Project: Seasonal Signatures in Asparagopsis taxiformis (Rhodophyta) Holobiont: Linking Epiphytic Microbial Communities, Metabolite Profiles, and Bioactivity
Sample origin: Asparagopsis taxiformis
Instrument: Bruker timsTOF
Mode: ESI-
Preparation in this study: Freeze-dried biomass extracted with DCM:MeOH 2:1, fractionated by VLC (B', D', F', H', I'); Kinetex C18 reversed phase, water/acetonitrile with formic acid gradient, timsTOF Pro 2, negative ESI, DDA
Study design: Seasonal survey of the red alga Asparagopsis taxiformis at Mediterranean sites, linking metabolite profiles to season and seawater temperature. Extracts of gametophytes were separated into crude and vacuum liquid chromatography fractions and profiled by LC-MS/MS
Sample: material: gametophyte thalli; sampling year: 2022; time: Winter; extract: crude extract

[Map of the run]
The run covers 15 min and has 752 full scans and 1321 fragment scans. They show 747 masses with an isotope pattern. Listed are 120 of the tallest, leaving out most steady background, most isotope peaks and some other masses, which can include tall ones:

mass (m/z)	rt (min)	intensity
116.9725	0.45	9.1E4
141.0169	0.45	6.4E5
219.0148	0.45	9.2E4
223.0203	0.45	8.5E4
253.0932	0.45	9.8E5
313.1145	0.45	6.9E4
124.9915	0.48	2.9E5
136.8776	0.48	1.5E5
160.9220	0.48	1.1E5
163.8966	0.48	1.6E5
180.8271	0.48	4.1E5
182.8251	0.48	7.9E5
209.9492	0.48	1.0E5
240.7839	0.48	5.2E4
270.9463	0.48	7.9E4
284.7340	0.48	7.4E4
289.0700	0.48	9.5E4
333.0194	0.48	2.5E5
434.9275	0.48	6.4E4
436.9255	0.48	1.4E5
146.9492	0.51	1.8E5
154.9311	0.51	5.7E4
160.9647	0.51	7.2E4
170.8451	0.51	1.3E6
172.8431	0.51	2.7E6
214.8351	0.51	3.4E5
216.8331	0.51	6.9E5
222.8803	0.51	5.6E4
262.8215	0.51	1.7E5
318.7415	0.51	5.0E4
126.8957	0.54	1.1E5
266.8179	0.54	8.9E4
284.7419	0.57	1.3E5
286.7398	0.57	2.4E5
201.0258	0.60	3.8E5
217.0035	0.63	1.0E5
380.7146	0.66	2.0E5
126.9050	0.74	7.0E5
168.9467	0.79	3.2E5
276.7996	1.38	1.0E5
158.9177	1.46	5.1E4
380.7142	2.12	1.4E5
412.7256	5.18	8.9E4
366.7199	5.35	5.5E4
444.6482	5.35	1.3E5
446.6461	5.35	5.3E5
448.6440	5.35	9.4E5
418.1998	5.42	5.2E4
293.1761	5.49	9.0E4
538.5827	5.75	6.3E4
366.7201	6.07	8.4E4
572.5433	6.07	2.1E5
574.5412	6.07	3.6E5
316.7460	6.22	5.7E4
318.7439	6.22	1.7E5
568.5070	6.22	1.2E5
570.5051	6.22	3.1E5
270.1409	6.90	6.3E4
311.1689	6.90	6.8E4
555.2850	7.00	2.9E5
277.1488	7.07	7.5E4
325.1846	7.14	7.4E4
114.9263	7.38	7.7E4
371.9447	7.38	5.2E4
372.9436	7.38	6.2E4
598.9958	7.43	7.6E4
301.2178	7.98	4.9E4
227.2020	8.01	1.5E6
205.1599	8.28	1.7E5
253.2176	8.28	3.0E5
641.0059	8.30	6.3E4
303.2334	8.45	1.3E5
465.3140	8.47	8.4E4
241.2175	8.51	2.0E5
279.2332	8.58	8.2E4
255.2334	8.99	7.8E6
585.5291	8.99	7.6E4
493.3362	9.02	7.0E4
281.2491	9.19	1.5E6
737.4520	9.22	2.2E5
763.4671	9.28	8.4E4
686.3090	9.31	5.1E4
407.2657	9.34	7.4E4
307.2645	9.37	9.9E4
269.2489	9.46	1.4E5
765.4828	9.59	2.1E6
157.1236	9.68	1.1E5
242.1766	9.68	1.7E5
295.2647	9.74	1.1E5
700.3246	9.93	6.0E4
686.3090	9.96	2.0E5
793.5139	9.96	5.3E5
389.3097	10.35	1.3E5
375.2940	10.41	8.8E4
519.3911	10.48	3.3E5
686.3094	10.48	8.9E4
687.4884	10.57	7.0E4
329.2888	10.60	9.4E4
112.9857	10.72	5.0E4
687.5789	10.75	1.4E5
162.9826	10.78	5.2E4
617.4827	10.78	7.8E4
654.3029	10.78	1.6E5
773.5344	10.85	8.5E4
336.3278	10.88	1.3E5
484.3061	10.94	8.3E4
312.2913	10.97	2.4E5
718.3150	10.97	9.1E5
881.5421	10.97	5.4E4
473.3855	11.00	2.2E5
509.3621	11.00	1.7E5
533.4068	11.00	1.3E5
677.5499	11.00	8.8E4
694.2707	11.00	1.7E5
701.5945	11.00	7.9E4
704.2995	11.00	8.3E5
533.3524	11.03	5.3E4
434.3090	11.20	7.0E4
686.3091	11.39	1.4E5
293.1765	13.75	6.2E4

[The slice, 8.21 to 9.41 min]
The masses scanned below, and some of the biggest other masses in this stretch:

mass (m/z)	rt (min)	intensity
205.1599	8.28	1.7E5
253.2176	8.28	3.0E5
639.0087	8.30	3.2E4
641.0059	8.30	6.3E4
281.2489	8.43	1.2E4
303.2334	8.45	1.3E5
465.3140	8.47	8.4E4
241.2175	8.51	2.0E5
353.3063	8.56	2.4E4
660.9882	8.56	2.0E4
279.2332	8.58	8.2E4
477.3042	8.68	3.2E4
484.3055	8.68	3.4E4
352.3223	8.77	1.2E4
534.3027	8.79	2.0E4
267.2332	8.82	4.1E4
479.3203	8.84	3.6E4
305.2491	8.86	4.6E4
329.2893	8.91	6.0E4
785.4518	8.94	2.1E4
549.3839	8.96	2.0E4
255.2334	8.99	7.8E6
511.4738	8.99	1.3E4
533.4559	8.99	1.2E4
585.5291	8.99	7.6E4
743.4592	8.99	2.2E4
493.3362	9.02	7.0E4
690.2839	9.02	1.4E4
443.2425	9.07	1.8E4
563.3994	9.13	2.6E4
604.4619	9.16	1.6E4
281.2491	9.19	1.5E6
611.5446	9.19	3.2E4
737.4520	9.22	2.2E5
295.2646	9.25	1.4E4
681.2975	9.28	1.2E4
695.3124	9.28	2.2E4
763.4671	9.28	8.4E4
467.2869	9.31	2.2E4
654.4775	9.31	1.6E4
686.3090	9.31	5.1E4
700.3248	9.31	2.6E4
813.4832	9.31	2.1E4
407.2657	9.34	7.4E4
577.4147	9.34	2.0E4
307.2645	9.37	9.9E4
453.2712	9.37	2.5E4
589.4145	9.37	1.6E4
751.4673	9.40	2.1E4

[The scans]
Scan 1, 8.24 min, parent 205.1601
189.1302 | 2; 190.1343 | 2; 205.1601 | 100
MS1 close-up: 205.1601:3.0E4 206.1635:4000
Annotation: The ion is C14H21O-. A better scan would help confirm this.

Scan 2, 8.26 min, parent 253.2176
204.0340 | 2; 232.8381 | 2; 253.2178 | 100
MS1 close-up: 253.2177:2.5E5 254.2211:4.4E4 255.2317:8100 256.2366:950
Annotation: Ion formula probably C16H29O2-. A better scan would help confirm this.

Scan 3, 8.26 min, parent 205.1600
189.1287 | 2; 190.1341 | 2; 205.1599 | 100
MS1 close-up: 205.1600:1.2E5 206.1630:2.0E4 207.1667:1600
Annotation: Tentatively 2,4-di-tert-Butylphenol, CC(C)(C)c1ccc(O)c(C(C)(C)C)c1 (C14H22O, [M-H]-).
Peak formulas, by exact mass:
189.1287 C13H17O- (CH4 lost)
205.1599 C14H21O- (precursor)
Possible structures for C14H22O [M-H]- (probability):
2,4-di-tert-Butylphenol, CC(C)(C)c1ccc(O)c(C(C)(C)C)c1, p=54%
2,6-Di-tert-butylphenol, CC(C)(C)c1cccc(C(C)(C)C)c1O, p=9%
2,5-Di-tert-butylphenol, CC(C)(C)c1ccc(C(C)(C)C)c(O)c1, p=6%
none of these, p=31%

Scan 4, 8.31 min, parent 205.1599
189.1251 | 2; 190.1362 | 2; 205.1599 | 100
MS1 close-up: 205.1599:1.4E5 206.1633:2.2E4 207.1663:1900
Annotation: The ion is C14H21O-. A better scan would help confirm this.

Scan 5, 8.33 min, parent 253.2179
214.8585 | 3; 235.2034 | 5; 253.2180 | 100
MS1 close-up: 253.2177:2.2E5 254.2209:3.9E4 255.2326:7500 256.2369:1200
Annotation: The ion is C16H29O2-. A better scan would help confirm this.

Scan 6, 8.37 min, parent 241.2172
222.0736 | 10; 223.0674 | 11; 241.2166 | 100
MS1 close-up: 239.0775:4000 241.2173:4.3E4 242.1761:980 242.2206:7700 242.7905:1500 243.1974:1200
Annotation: Ion formula probably C15H29O2-.

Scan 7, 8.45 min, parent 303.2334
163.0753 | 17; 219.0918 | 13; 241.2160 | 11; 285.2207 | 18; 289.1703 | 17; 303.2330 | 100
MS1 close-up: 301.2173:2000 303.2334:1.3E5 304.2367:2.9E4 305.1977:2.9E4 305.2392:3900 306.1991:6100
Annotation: The ion is C20H31O2-. A better scan would help confirm this.

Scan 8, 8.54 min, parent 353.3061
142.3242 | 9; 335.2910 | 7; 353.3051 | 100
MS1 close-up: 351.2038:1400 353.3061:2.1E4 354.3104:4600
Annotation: The ion is C22H41O3-. A better scan would help confirm this.

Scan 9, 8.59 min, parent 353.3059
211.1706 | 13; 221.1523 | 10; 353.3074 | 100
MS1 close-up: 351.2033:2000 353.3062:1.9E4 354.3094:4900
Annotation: The ion is C22H41O3-. A better scan would help confirm this.
Peak formulas, by exact mass:
211.1706 C13H23O2-
353.3074 C22H41O3- (precursor)

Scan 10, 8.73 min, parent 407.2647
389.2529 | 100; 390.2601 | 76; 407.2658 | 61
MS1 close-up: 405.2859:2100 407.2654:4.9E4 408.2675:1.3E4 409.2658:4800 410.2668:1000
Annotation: Ion formula probably C20H39O8-. A better scan would help confirm this.

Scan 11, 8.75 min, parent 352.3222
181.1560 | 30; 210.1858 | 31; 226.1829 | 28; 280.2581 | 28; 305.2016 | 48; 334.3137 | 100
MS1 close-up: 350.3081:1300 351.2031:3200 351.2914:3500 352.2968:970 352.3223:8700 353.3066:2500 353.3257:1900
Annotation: The ion is C22H42NO2-. A better scan would help confirm this.

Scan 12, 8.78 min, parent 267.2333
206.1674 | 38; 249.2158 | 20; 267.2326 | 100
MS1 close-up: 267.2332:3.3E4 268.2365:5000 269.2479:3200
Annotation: A weak lead: FA 17:1, C17H32O2, [M-H]-.
Peak formulas, by exact mass:
206.1674 C14H22O-•
267.2326 C17H31O2- (precursor)

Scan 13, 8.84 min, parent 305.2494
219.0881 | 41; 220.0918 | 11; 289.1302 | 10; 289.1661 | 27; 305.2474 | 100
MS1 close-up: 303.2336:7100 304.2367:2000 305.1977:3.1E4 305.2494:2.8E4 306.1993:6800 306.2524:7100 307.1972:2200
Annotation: Ion formula probably C20H33O2-. A better scan would help confirm this. The spectrum may be mixed.

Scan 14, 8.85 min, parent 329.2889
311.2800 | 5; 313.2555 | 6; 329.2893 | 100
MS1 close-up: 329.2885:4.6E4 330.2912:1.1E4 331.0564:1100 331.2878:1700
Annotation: Ion formula probably C20H41OS-. A better scan would help confirm this.

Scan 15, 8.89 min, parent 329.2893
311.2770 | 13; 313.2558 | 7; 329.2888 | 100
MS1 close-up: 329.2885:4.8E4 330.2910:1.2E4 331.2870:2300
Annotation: Ion formula probably C20H41OS-. A better scan would help confirm this.
Peak formulas, by exact mass:
311.2770 C20H39S- (H2O lost)
329.2888 C20H41OS- (precursor)

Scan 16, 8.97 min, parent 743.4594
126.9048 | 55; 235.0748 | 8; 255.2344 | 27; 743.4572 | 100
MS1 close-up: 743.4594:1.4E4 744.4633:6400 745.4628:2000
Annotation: Ion formula probably C39H67O13-. A better scan would help confirm this.

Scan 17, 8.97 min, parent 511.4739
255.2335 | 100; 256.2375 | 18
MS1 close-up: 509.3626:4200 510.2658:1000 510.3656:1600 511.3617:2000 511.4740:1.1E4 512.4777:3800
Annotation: The ion is C32H63O4-.
Peak formulas, by exact mass:
255.2335 C16H31O2-

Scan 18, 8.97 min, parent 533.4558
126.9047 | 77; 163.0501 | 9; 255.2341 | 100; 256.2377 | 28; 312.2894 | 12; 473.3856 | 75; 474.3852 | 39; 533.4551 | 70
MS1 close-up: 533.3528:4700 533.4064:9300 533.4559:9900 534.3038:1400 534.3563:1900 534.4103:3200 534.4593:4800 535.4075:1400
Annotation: The ion is C32H62NaO4-. This ion alone may not settle the call. Some main peaks are unassigned, so the spectrum may be mixed. The spectrum may be mixed.

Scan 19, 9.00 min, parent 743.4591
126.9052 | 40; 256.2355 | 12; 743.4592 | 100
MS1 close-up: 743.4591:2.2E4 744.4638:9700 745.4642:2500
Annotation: Ion formula probably C39H67O13-. A better scan would help confirm this.

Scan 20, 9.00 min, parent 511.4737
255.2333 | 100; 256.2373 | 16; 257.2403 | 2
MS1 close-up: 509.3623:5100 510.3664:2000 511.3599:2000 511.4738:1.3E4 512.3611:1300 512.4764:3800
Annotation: The ion is C32H63O4-.
Peak formulas, by exact mass:
255.2333 C16H31O2-

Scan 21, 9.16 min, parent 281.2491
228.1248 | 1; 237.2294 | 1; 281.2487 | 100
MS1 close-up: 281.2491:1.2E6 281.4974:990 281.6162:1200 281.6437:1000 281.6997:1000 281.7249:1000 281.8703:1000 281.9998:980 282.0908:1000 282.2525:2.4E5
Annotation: The ion is C18H33O2-. A better scan would help confirm this.

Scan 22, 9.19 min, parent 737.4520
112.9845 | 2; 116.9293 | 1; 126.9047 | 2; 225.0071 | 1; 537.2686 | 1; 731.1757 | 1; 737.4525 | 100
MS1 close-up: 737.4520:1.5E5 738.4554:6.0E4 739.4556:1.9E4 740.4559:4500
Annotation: SQDG 28:0, C37H70O12S, [M-H]-; sulfoquinovosyldiacylglycerol by its class-specific fragments. Sum composition; the individual chains are not resolved.
Peak formulas, by exact mass:
225.0071 C6H9O7S-
737.4525 C37H69O12S- (precursor)

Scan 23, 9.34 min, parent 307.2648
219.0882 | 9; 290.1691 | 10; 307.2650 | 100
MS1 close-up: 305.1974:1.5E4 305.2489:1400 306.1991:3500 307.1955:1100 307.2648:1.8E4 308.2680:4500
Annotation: Ion formula probably C20H35O2-. A better scan would help confirm this.

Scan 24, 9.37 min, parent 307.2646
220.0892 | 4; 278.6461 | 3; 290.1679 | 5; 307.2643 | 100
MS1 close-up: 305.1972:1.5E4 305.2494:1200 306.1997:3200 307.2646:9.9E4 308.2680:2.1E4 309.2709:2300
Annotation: Ion formula probably C20H35O2-. A better scan would help confirm this.

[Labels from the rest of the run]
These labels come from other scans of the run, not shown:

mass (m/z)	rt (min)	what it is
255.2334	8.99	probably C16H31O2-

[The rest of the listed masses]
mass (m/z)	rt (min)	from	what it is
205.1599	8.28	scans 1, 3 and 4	tentatively 2,4-di-tert-Butylphenol, C14H22O [M-H]-, usually a lab contaminant
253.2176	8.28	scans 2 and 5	tentatively C16H29O2-
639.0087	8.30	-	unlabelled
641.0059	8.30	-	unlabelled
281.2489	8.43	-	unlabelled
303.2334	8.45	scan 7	probably C20H31O2-
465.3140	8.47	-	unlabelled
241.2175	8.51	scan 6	tentatively C15H29O2-
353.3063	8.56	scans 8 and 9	probably C22H41O3-
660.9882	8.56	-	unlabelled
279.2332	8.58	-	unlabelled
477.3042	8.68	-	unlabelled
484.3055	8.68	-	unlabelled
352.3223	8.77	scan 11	probably C22H42NO2-
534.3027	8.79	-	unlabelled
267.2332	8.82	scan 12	tentatively FA 17:1, C17H32O2 [M-H]-
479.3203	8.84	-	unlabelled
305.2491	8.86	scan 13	tentatively C20H33O2- (the spectrum may be mixed)
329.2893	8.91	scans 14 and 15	tentatively C20H41OS-
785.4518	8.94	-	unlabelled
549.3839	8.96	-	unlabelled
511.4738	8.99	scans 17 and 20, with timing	probably [2M-H]- of the molecule that gives 255.2334 (C16H32O2)
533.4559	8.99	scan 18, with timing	probably [2M+Na-2H]- of the molecule that gives 255.2334 (C16H32O2)
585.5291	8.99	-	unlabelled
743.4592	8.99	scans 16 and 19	tentatively C39H67O13-
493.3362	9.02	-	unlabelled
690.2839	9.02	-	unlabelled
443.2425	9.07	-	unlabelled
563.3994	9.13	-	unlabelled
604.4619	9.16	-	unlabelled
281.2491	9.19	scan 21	probably C18H33O2-
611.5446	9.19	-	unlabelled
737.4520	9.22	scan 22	SQDG 28:0, C37H70O12S [M-H]-
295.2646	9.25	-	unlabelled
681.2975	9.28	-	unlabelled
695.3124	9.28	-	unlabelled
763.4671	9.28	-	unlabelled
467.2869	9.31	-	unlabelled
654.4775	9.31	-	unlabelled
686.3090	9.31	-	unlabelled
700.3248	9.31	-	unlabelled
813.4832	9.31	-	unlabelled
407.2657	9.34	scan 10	tentatively C20H39O8-
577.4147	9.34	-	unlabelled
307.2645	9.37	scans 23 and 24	tentatively C20H35O2-
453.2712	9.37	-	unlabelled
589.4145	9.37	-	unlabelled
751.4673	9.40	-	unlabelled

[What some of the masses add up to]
- At 8.99 min, 3 masses probably come from one molecule, C16H32O2: 255.2334 [M-H]-, 511.4738 [2M-H]- and 533.4559 [2M+Na-2H]-.